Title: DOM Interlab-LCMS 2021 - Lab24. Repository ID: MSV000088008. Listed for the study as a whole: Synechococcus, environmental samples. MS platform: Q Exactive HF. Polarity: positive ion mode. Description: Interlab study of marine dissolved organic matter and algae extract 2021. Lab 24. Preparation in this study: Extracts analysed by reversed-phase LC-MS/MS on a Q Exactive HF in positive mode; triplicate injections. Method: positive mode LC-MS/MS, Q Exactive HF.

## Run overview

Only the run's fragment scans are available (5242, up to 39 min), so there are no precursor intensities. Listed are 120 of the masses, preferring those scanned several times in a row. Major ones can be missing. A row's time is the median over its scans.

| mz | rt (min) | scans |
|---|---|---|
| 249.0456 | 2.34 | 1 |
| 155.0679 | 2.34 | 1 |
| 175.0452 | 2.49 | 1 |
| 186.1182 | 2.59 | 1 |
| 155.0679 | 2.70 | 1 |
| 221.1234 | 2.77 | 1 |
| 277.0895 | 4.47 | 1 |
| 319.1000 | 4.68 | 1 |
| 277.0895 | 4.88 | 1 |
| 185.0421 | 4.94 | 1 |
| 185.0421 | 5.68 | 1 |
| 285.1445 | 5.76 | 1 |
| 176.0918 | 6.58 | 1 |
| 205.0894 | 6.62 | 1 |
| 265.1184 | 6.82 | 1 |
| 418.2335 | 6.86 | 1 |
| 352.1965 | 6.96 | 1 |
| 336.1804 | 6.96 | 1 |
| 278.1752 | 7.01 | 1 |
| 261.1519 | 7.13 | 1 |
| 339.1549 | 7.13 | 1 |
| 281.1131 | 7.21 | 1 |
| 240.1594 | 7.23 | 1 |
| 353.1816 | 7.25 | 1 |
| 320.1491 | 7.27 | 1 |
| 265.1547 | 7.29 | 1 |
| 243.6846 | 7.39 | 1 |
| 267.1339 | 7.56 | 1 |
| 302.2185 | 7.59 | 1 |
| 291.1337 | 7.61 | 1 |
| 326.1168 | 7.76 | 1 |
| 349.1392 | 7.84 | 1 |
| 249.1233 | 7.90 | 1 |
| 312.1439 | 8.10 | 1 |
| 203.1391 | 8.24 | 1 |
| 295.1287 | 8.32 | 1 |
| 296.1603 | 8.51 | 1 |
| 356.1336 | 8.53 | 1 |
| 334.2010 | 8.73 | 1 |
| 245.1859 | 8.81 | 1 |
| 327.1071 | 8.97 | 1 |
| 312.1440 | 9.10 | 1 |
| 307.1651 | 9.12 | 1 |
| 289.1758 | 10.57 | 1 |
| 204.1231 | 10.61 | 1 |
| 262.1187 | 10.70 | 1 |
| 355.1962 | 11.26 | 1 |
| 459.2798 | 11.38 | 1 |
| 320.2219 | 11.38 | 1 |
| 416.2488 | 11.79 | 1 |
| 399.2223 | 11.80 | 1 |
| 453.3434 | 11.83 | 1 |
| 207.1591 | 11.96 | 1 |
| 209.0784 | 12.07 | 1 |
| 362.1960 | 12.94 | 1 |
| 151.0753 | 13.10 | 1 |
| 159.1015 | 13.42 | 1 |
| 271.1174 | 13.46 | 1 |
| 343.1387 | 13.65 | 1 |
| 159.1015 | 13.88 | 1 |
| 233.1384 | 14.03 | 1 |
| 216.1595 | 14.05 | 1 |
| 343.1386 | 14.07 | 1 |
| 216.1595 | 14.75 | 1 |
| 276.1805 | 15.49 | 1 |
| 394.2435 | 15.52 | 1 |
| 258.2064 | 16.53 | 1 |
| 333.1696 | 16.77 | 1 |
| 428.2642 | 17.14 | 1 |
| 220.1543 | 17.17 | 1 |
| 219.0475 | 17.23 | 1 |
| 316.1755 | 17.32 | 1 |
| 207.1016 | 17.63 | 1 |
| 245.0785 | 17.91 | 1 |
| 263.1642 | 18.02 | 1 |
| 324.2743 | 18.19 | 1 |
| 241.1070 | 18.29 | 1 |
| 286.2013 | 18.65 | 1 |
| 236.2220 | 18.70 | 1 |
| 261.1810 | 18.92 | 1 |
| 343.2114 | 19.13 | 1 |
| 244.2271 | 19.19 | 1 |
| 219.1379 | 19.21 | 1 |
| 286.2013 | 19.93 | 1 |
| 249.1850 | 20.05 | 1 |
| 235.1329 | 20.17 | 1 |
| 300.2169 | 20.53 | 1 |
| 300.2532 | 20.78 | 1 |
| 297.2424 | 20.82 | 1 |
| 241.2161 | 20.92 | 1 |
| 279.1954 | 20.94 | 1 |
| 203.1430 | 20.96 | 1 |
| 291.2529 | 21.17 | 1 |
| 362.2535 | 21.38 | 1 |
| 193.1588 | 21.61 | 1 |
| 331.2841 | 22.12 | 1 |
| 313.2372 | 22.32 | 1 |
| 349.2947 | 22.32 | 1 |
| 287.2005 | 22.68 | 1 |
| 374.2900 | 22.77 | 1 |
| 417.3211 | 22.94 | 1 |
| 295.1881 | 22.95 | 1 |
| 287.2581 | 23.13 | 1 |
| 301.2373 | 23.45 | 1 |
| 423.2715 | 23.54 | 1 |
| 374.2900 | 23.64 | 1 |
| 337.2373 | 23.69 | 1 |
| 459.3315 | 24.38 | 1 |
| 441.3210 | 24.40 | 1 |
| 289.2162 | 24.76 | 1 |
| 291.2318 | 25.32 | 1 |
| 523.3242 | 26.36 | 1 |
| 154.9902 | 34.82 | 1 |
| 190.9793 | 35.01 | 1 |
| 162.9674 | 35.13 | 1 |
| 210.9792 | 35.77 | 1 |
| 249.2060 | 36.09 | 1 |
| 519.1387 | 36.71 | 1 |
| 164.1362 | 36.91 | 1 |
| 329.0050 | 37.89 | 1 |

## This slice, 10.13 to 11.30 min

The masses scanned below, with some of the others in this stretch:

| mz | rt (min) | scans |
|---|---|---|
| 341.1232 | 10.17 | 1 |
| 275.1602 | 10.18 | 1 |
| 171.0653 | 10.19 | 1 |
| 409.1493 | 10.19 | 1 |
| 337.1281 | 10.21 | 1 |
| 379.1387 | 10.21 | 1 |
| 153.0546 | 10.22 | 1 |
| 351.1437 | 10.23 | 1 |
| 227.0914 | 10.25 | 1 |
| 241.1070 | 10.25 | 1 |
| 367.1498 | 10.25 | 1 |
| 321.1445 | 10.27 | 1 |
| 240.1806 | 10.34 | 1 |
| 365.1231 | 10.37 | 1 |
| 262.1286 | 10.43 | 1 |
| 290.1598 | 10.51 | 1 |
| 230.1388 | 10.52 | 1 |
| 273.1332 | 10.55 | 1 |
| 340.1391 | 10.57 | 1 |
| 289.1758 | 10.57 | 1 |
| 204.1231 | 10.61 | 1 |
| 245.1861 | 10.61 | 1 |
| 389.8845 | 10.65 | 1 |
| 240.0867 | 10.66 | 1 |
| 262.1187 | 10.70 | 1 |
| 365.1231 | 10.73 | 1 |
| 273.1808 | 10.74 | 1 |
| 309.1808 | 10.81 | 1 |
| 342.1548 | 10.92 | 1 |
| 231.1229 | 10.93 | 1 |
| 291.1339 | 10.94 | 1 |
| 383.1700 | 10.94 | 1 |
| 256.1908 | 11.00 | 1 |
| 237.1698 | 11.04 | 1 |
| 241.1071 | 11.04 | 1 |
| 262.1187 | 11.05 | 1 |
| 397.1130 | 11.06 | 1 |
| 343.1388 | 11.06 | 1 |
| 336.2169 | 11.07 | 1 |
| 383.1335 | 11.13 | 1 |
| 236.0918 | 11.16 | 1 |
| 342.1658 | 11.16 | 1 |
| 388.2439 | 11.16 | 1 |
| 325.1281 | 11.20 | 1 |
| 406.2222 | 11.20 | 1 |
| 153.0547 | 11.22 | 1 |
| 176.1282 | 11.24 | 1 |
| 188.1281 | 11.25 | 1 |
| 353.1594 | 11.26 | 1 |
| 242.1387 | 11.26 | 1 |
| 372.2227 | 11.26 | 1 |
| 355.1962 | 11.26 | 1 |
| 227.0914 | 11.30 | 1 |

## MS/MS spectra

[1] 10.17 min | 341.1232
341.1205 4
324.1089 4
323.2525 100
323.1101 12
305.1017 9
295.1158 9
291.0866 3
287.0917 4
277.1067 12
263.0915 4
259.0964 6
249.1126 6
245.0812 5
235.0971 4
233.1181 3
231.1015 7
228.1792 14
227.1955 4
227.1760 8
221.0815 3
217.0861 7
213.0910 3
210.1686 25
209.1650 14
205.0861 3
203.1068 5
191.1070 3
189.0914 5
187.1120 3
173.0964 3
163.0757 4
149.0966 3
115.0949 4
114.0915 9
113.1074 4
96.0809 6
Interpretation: Ion formula probably C16H21O8+. This scan alone may not settle the call. Some main peaks are unassigned, so the spectrum may be mixed.

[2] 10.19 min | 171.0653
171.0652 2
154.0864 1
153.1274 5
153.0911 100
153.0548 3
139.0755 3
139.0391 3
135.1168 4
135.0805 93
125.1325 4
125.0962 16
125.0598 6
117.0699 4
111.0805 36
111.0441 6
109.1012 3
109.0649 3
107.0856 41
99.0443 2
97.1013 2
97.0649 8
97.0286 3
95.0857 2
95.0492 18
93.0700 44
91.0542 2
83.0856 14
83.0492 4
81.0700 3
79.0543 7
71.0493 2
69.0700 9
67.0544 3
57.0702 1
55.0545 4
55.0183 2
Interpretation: Ion C8H11O4+, likely [M+H]+ of C8H10O4; structure open. Some main peaks are unassigned, so the spectrum may be mixed.

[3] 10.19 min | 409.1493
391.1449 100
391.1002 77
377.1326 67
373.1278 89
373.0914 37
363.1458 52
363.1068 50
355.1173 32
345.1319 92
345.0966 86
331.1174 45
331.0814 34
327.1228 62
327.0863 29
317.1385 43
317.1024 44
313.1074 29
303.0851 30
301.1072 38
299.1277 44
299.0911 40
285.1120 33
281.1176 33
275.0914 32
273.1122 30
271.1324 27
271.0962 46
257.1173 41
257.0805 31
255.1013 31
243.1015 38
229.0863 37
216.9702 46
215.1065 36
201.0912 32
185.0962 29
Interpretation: Ion C20H25O9+, likely [M+H]+ of C20H24O9; structure open.
Annotated peaks:
- 373.1278 C20H21O7+ loss of 2 H2O
- 363.1068 C18H19O8+ loss of C2H6O
- 355.1173 C20H19O6+ loss of 3 H2O
- 345.0966 C18H17O7+
- 331.1174 C18H19O6+ loss of C2H6O3
- 331.0814 C17H15O7+
- 327.1228 C19H19O5+
- 327.0863 C18H15O6+
- 317.1385 C18H21O5+ loss of C2H4O4
- 317.1024 C17H17O6+ loss of C3H8O3
- 313.1074 C18H17O5+
- 301.1072 C17H17O5+
- 299.1277 C18H19O4+
- 299.0911 C17H15O5+
- 285.1120 C17H17O4+
- 281.1176 C18H17O3+
- 275.0914 C15H15O5+
- 273.1122 C16H17O4+
- 271.1324 C17H19O3+
- 271.0962 C16H15O4+
- 257.1173 C16H17O3+
- 257.0805 C15H13O4+
- 255.1013 C16H15O3+
- 243.1015 C15H15O3+
- 229.0863 C14H13O3+
- 215.1065 C14H15O2+
- 201.0912 C13H13O2+
- 185.0962 C13H13O+

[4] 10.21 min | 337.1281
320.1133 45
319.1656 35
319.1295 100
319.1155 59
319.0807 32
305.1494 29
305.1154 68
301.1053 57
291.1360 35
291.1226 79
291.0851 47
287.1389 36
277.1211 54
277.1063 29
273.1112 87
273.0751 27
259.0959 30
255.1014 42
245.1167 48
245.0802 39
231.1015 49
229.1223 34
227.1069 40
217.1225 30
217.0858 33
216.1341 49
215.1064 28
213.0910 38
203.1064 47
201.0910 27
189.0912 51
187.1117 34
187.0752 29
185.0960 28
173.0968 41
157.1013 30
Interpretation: Ion formula probably C17H21O7+.
Annotated peaks:
- 291.1226 C16H19O5+ loss of CH2O2
- 277.1063 C15H17O5+ loss of C2H4O2
- 273.0751 C15H13O5+
- 259.0959 C15H15O4+ loss of C2H6O3
- 255.1014 C16H15O3+
- 245.1167 C15H17O3+ loss of C2H4O4
- 245.0802 C14H13O4+ loss of C3H8O3
- 231.1015 C14H15O3+
- 229.1223 C15H17O2+
- 227.1069 C15H15O2+
- 217.1225 C14H17O2+
- 217.0858 C13H13O3+
- 215.1064 C14H15O2+
- 213.0910 C14H13O2+
- 203.1064 C13H15O2+
- 201.0910 C13H13O2+
- 189.0912 C12H13O2+
- 187.1117 C13H15O+
- 187.0752 C12H11O2+
- 185.0960 C13H13O+
- 173.0968 C12H13O+
- 157.1013 C12H13+

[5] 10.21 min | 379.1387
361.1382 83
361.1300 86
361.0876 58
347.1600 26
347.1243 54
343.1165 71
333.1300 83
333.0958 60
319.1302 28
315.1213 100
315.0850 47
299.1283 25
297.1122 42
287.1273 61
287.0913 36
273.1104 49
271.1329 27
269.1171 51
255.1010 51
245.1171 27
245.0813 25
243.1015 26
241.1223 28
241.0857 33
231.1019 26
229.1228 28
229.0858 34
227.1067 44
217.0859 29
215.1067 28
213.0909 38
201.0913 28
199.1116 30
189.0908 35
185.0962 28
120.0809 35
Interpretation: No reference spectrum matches. No confident formula. Mass differences fit C6H10O5 to 217.0859. By mass alone: 120.0809 C8H10N+.

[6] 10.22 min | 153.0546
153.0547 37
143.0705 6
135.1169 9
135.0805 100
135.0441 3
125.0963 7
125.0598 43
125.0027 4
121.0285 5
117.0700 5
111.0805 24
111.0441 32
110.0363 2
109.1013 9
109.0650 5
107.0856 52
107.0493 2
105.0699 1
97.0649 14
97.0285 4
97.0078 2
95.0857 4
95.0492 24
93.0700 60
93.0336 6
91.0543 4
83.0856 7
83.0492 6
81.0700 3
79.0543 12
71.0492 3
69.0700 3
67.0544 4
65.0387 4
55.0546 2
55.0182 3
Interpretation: Composition C8H9O3+; not identified further.
Annotated peaks:
- 153.0547 precursor
- 125.0598 C7H9O2+ loss of CO
- 121.0285 C7H5O2+ loss of CH4O
- 111.0441 C6H7O2+ loss of C2H2O
- 109.0650 C7H9O+ loss of CO2
- 97.0649 C6H9O+ loss of C2O2
- 97.0285 C5H5O2+ loss of C3H4O
- 95.0492 C6H7O+ loss of C2H2O2
- 93.0336 C6H5O+ loss of C2H4O2
- 83.0492 C5H7O+ loss of C3H2O2
- 79.0543 C6H7+ loss of C2H2O3
- 67.0544 C5H7+ loss of C3H2O3

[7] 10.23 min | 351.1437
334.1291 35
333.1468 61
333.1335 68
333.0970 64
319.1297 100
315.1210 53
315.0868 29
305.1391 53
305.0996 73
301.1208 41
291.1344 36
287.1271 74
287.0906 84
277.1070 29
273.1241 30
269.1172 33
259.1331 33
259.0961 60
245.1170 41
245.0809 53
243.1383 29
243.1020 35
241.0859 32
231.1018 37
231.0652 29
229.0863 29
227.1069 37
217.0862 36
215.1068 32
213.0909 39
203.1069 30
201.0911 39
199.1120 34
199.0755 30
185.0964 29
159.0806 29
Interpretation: Ion C18H23O7+, likely [M+H]+ of C18H22O7; structure open.
Annotated peaks:
- 333.1335 C18H21O6+ loss of H2O
- 305.1391 C17H21O5+ loss of CH2O2
- 287.1271 C17H19O4+ loss of CH2O2 + H2O
- 287.0906 C16H15O5+
- 277.1070 C15H17O5+ loss of C3H6O2
- 269.1172 C17H17O3+
- 259.1331 C16H19O3+ loss of C2H4O4
- 259.0961 C15H15O4+ loss of C3H8O3
- 245.1170 C15H17O3+
- 245.0809 C14H13O4+
- 243.1383 C16H19O2+
- 243.1020 C15H15O3+
- 241.0859 C15H13O3+
- 231.1018 C14H15O3+
- 231.0652 C13H11O4+
- 229.0863 C14H13O3+
- 227.1069 C15H15O2+
- 217.0862 C13H13O3+
- 215.1068 C14H15O2+
- 213.0909 C14H13O2+
- 203.1069 C13H15O2+
- 201.0911 C13H13O2+
- 199.1120 C14H15O+
- 199.0755 C13H11O2+
- 185.0964 C13H13O+
- 159.0806 C11H11O+

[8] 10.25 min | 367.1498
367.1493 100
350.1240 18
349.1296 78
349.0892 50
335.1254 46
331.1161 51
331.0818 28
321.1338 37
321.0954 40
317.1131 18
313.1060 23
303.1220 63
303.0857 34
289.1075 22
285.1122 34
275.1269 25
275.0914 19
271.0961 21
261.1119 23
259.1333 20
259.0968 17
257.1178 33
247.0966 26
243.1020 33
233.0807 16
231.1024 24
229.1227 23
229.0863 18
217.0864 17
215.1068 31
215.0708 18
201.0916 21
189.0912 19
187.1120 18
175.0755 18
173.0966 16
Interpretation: Ion formula probably C17H23N2O7+. Another ion of the same compound would help confirm this.
Annotated peaks:
- 367.1493 precursor
- 350.1240 C17H20NO7+ loss of NH3
- 317.1131 C16H17N2O5+
- 303.0857 C16H15O6+
- 289.1075 C16H17O5+ loss of CH6N2O2
- 275.0914 C15H15O5+ loss of C2H8N2O2
- 271.0961 C16H15O4+
- 261.1119 C15H17O4+
- 259.1333 C16H19O3+
- 259.0968 C15H15O4+
- 257.1178 C16H17O3+
- 247.0966 C14H15O4+
- 243.1020 C15H15O3+
- 233.0807 C13H13O4+
- 231.1024 C14H15O3+
- 229.1227 C15H17O2+
- 229.0863 C14H13O3+
- 217.0864 C13H13O3+
- 215.1068 C14H15O2+
- 215.0708 C13H11O3+
- 201.0916 C13H13O2+
- 189.0912 C12H13O2+
- 187.1120 C13H15O+
- 175.0755 C11H11O2+
- 173.0966 C12H13O+

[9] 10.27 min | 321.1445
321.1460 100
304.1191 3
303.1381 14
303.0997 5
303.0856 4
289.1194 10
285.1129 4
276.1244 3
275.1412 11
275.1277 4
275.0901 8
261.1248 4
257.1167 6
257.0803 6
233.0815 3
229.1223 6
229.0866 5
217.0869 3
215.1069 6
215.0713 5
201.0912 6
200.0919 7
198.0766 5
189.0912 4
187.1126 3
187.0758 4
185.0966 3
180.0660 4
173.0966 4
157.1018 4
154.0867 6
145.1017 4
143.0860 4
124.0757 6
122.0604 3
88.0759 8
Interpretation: Ion C16H21N2O5+, likely [M+H]+ of C16H20N2O5; structure open.
Structure candidates for C16H20N2O5 [M+H]+, most likely first:
- CC1CCC2C(OC(=O)C23CCN=N3)C(C)(O)C12C=CC(=O)O2 (6%)
- CC1CCC2C(OC(=O)C23CCN=N3)C2(C)OC(=O)C=CC12O (6%)
- not listed (88%)
Annotated peaks:
- 321.1460 precursor
- 304.1191 C16H18NO5+ loss of NH3
- 289.1194 C15H17N2O4+ loss of CH4O
- 257.0803 C15H13O4+
- 233.0815 C13H13O4+ loss of C3H8N2O
- 229.1223 C15H17O2+ loss of CH4N2O3
- 229.0866 C14H13O3+ loss of C2H8N2O2
- 217.0869 C13H13O3+
- 215.1069 C14H15O2+
- 215.0713 C13H11O3+
- 201.0912 C13H13O2+
- 200.0919 C9H14NO4+
- 198.0766 C9H12NO4+
- 189.0912 C12H13O2+
- 187.1126 C13H15O+
- 187.0758 C12H11O2+
- 185.0966 C13H13O+
- 180.0660 C9H10NO3+
- 173.0966 C12H13O+
- 157.1018 C12H13+
- 154.0867 C8H12NO2+
- 145.1017 C11H13+
- 143.0860 C11H11+
- 124.0757 C7H10NO+
- 122.0604 C7H8NO+
- 88.0759 C4H10NO+

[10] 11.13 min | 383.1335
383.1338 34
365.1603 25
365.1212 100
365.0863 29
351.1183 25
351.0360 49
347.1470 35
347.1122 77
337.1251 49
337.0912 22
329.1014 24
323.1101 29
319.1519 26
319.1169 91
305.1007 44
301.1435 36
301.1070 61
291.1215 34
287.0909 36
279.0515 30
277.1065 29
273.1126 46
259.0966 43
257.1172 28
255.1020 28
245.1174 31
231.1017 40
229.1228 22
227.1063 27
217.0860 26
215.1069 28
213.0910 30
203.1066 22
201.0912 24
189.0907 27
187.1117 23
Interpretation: Ion C18H23O9+, likely [M+H]+ of C18H22O9; structure open.
Annotated peaks:
- 383.1338 precursor
- 347.1122 C18H19O7+ loss of 2 H2O
- 337.0912 C16H17O8+ loss of C2H6O
- 329.1014 C18H17O6+ loss of 3 H2O
- 319.1169 C17H19O6+ loss of CH2O2 + H2O
- 301.1070 C17H17O5+
- 287.0909 C16H15O5+
- 277.1065 C15H17O5+
- 273.1126 C16H17O4+
- 259.0966 C15H15O4+
- 257.1172 C16H17O3+
- 255.1020 C16H15O3+
- 245.1174 C15H17O3+
- 231.1017 C14H15O3+
- 229.1228 C15H17O2+
- 227.1063 C15H15O2+
- 217.0860 C13H13O3+
- 215.1069 C14H15O2+
- 213.0910 C14H13O2+
- 203.1066 C13H15O2+
- 201.0912 C13H13O2+
- 189.0907 C12H13O2+
- 187.1117 C13H15O+

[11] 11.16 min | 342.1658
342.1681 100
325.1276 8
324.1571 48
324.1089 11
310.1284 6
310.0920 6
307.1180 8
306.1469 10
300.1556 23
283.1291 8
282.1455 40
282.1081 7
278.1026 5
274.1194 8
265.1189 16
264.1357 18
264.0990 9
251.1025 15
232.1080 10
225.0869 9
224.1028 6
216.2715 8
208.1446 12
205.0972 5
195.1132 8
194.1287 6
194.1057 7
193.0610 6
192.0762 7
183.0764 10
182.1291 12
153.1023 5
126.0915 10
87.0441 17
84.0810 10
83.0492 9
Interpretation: Ion C15H24N3O6+, likely [M+H]+ of C15H23N3O6; structure open.
Annotated peaks:
- 342.1681 precursor
- 300.1556 C13H22N3O5+ loss of C2H2O
- 283.1291 C13H19N2O5+ loss of C2H5NO
- 282.1455 C13H20N3O4+ loss of C2H4O2
- 282.1081 C12H16N3O5+ loss of C3H8O
- 278.1026 C14H16NO5+
- 274.1194 C14H16N3O3+
- 265.1189 C13H17N2O4+ loss of C2H7NO2
- 251.1025 C12H15N2O4+ loss of C3H9NO2
- 232.1080 C12H14N3O2+
- 225.0869 C10H13N2O4+
- 224.1028 C10H14N3O3+
- 208.1446 C11H18N3O+
- 205.0972 C11H13N2O2+
- 195.1132 C10H15N2O2+
- 194.1287 C10H16N3O+
- 194.1057 C10H14N2O2+•
- 193.0610 C9H9N2O3+
- 192.0762 C9H10N3O2+
- 183.0764 C8H11N2O3+
- 182.1291 C9H16N3O+
- 153.1023 C8H13N2O+
- 126.0915 C7H12NO+
- 87.0441 C4H7O2+
- 84.0810 C5H10N+
- 83.0492 C5H7O+

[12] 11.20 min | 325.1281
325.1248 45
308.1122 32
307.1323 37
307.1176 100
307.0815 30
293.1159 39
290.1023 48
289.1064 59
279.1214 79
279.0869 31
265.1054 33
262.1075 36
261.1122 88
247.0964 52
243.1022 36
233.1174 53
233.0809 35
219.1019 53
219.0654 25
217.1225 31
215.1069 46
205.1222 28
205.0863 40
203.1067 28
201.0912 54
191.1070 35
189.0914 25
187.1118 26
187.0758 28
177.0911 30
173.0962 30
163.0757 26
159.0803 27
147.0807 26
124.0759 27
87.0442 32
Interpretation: Ion C16H21O7+, likely [M+H]+ of C16H20O7; structure open.
Annotated peaks:
- 325.1248 precursor
- 307.1176 C16H19O6+ loss of H2O
- 289.1064 C16H17O5+ loss of 2 H2O
- 279.0869 C14H15O6+ loss of C2H6O
- 261.1122 C15H17O4+ loss of CH2O2 + H2O
- 247.0964 C14H15O4+ loss of C2H6O3
- 243.1022 C15H15O3+
- 233.1174 C14H17O3+ loss of C2H4O4
- 233.0809 C13H13O4+ loss of C3H8O3
- 219.1019 C13H15O3+
- 219.0654 C12H11O4+
- 217.1225 C14H17O2+
- 215.1069 C14H15O2+
- 205.1222 C13H17O2+
- 205.0863 C12H13O3+
- 203.1067 C13H15O2+
- 201.0912 C13H13O2+
- 191.1070 C12H15O2+
- 189.0914 C12H13O2+
- 187.1118 C13H15O+
- 187.0758 C12H11O2+
- 177.0911 C11H13O2+
- 173.0962 C12H13O+
- 163.0757 C10H11O2+
- 159.0803 C11H11O+
- 147.0807 C10H11O+
- 87.0442 C4H7O2+

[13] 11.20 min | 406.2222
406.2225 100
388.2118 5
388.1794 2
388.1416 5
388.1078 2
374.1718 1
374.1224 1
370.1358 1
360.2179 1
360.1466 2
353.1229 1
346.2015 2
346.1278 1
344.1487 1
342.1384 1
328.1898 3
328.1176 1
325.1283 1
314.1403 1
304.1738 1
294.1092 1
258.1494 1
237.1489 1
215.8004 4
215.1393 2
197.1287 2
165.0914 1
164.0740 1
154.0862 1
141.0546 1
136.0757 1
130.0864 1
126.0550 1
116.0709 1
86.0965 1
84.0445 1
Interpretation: Ion C22H32NO6+, likely [M+H]+ of C22H31NO6; structure open.

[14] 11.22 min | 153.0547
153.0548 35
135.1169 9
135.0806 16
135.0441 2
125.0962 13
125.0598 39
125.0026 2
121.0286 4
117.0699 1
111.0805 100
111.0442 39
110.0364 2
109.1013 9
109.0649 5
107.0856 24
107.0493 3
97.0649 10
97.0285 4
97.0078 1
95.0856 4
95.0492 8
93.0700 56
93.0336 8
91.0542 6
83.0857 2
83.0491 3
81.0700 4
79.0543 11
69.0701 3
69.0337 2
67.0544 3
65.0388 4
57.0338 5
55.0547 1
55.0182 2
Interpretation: Composition C8H9O3+; not identified further.

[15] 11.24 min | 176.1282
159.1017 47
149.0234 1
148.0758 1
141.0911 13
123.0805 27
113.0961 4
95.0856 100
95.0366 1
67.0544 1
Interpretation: Ion C8H18NO3+, likely [M+NH4]+ of C8H14O3; structure open.
Annotated peaks:
- 159.1017 C8H15O3+ loss of NH3
- 141.0911 C8H13O2+ loss of H2O + NH3
- 123.0805 C8H11O+ loss of 2 H2O + NH3
- 95.0856 C7H11+

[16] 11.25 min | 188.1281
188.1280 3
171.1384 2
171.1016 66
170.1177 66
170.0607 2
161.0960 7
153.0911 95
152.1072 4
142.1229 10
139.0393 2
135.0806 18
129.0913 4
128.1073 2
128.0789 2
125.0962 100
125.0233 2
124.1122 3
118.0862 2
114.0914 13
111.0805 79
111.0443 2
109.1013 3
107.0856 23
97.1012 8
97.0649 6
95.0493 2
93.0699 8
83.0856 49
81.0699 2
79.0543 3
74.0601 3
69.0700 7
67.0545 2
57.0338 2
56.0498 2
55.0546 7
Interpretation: Composition C9H18NO3+; not identified further.
Annotated peaks:
- 188.1280 precursor
- 171.1016 C9H15O3+ loss of NH3
- 170.1177 C9H16NO2+ loss of H2O
- 153.0911 C9H13O2+ loss of H2O + NH3
- 142.1229 C8H16NO+ loss of CH2O2
- 135.0806 C9H11O+ loss of 2 H2O + NH3
- 125.0962 C8H13O+ loss of CH5NO2
- 114.0914 C6H12NO+ loss of C3H6O2
- 111.0805 C7H11O+ loss of C2H7NO2
- 107.0856 C8H11+
- 97.1012 C7H13+ loss of C2H5NO3
- 97.0649 C6H9O+ loss of C3H9NO2
- 93.0699 C7H9+
- 83.0856 C6H11+
- 69.0700 C5H9+
- 55.0546 C4H7+

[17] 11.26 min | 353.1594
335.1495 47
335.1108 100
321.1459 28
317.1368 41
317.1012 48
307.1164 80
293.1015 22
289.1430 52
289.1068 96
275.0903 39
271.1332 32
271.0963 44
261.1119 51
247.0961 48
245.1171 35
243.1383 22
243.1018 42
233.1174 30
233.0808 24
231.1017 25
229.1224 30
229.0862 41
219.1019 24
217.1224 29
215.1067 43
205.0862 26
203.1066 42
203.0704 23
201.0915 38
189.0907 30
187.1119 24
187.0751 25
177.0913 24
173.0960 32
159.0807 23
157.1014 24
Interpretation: Ion C18H25O7+, likely [M+H]+ of C18H24O7; structure open.
Annotated peaks:
- 335.1495 C18H23O6+ loss of H2O
- 293.1015 C15H17O6+ loss of C3H8O
- 289.1430 C17H21O4+ loss of CH2O2 + H2O
- 289.1068 C16H17O5+
- 271.1332 C17H19O3+
- 271.0963 C16H15O4+
- 261.1119 C15H17O4+ loss of C3H8O3
- 247.0961 C14H15O4+
- 245.1171 C15H17O3+
- 243.1383 C16H19O2+
- 243.1018 C15H15O3+
- 233.1174 C14H17O3+
- 233.0808 C13H13O4+
- 231.1017 C14H15O3+
- 229.1224 C15H17O2+
- 219.1019 C13H15O3+
- 217.1224 C14H17O2+
- 215.1067 C14H15O2+
- 205.0862 C12H13O3+
- 203.1066 C13H15O2+
- 203.0704 C12H11O3+
- 201.0915 C13H13O2+
- 189.0907 C12H13O2+
- 187.1119 C13H15O+
- 187.0751 C12H11O2+
- 177.0913 C11H13O2+
- 173.0960 C12H13O+
- 159.0807 C11H11O+
- 157.1014 C12H13+

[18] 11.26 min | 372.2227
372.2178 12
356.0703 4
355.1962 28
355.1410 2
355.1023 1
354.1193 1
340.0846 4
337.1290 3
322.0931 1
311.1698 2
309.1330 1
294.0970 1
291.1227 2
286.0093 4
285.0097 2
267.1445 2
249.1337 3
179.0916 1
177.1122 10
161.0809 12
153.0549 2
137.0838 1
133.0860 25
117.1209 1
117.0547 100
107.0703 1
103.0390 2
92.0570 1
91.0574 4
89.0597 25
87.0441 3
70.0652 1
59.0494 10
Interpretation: [M+NH4]+ of C15H30O9, probably COC(=O)COCCOCCOCCOCCOCCOCCO.
Structure candidates for C15H30O9 [M+NH4]+, most likely first:
- COC(=O)COCCOCCOCCOCCOCCOCCO (72%)
- O=C(O)CCOCCOCCOCCOCCOCCOCCO (5%)
- not listed (23%)
Annotated peaks:
- 355.1962 C15H31O9+ loss of NH3
- 177.1122 C8H17O4+ (*CCOCCOCCOCCO)
- 161.0809 C7H13O4+
- 133.0860 C6H13O3+ (*CCOCCOCCO)
- 117.0547 C5H9O3+
- 89.0597 C4H9O2+ (*CCOCCO)
- 59.0494 C3H7O+

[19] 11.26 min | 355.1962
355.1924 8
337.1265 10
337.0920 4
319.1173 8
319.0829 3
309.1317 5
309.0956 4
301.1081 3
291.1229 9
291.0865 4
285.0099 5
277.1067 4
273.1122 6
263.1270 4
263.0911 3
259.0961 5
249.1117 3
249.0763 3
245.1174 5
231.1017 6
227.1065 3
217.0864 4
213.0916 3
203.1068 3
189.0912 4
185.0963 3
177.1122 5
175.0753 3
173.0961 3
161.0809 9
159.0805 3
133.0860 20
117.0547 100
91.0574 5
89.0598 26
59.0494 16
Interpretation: Elutes with scan 18, and the two masses fit one molecule, C15H30O9, as [M+NH4]+ there and [M+H]+ here. [M+H]+ of C15H30O9; a weak lead is COC(=O)COCCOCCOCCOCCOCCOCCO or something close to it.
Structure candidates for C15H30O9 [M+H]+, most likely first:
- COC(=O)COCCOCCOCCOCCOCCOCCO (27%)
- not listed (73%)
Annotated peaks:
- 355.1924 precursor
- 177.1122 C8H17O4+
- 161.0809 C7H13O4+
- 133.0860 C6H13O3+
- 117.0547 C5H9O3+
- 89.0598 C4H9O2+
- 59.0494 C3H7O+

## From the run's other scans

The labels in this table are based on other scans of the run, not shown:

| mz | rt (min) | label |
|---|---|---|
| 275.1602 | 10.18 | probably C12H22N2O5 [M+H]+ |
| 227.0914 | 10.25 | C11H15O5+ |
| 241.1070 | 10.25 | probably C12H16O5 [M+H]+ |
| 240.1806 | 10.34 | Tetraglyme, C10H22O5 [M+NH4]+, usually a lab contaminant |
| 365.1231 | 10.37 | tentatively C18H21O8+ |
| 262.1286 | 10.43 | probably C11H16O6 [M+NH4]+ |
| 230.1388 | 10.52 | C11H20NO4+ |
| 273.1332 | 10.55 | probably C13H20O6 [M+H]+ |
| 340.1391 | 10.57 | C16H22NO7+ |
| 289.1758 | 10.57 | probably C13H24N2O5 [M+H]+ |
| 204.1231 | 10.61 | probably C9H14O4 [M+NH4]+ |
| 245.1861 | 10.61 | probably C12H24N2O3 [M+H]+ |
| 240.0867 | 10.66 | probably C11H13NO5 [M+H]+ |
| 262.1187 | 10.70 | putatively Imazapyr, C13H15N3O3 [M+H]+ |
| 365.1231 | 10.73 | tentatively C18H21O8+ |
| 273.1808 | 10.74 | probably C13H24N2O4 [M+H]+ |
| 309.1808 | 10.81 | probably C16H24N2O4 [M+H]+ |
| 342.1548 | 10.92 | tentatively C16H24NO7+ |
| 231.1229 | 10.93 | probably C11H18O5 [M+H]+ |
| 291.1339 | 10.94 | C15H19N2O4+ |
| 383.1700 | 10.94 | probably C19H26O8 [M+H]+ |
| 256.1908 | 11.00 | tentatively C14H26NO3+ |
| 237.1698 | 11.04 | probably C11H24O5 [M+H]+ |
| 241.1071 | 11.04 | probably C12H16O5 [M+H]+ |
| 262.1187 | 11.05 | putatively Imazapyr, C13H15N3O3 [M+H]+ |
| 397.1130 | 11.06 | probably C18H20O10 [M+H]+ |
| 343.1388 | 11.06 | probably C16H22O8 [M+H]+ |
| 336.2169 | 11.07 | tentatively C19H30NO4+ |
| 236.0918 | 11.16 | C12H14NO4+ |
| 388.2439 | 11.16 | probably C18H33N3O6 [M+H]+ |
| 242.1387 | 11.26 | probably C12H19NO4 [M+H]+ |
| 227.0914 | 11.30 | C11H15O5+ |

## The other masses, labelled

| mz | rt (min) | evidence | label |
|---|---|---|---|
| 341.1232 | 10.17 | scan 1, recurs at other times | tentatively C16H21O8+ (the spectrum may be mixed) (perhaps background, or a peak's tail) |
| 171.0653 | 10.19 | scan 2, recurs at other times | probably C8H10O4 [M+H]+ (the spectrum may be mixed) (perhaps background, or a peak's tail) |
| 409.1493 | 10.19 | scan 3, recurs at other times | probably C20H24O9 [M+H]+ (perhaps background, or a peak's tail) |
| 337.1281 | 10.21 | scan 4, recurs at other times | tentatively C17H21O7+ (perhaps background, or a peak's tail) |
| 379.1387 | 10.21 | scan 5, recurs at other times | not assigned (perhaps background, or a peak's tail) |
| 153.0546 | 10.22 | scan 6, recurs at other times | C8H9O3+ (perhaps background, or a peak's tail) |
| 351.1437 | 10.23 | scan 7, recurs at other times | probably C18H22O7 [M+H]+ (perhaps background, or a peak's tail) |
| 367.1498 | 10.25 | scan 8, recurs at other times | tentatively C17H23N2O7+ (perhaps background, or a peak's tail) |
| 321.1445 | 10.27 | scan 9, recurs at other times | probably C16H20N2O5 [M+H]+ (perhaps background, or a peak's tail) |
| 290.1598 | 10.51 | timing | probably [M+NH4]+ of the molecule that gives 273.1332 (C13H20O6) |
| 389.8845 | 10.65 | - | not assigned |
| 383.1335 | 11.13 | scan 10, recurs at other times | probably C18H22O9 [M+H]+ (perhaps background, or a peak's tail) |
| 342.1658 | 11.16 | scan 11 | probably C15H23N3O6 [M+H]+ |
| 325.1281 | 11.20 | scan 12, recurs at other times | probably C16H20O7 [M+H]+ (perhaps background, or a peak's tail) |
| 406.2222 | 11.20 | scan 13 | probably C22H31NO6 [M+H]+ |
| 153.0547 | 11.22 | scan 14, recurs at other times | probably C8H9O3+ (perhaps background, or a peak's tail) |
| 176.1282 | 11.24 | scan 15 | probably C8H14O3 [M+NH4]+ |
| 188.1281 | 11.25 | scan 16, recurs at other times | C9H18NO3+ (perhaps background, or a peak's tail) |
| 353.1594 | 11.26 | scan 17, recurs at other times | probably C18H24O7 [M+H]+ (perhaps background, or a peak's tail) |
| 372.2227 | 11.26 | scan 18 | likely COC(=O)COCCOCCOCCOCCOCCOCCO, C15H30O9 [M+NH4]+, usually a lab contaminant |
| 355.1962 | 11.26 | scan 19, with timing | probably [M+H]+ of the molecule that gives 372.2227 (likely COC(=O)COCCOCCOCCOCCOCCOCCO), usually a lab contaminant |

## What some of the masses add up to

- At 10.55 min, 2 masses probably come from one molecule, C13H20O6: 273.1332 [M+H]+ and 290.1598 [M+NH4]+.
- At 11.26 min, 2 masses probably come from one molecule, likely COC(=O)COCCOCCOCCOCCOCCOCCO (C15H30O9), usually a lab contaminant: 372.2227 [M+NH4]+ and 355.1962 [M+H]+.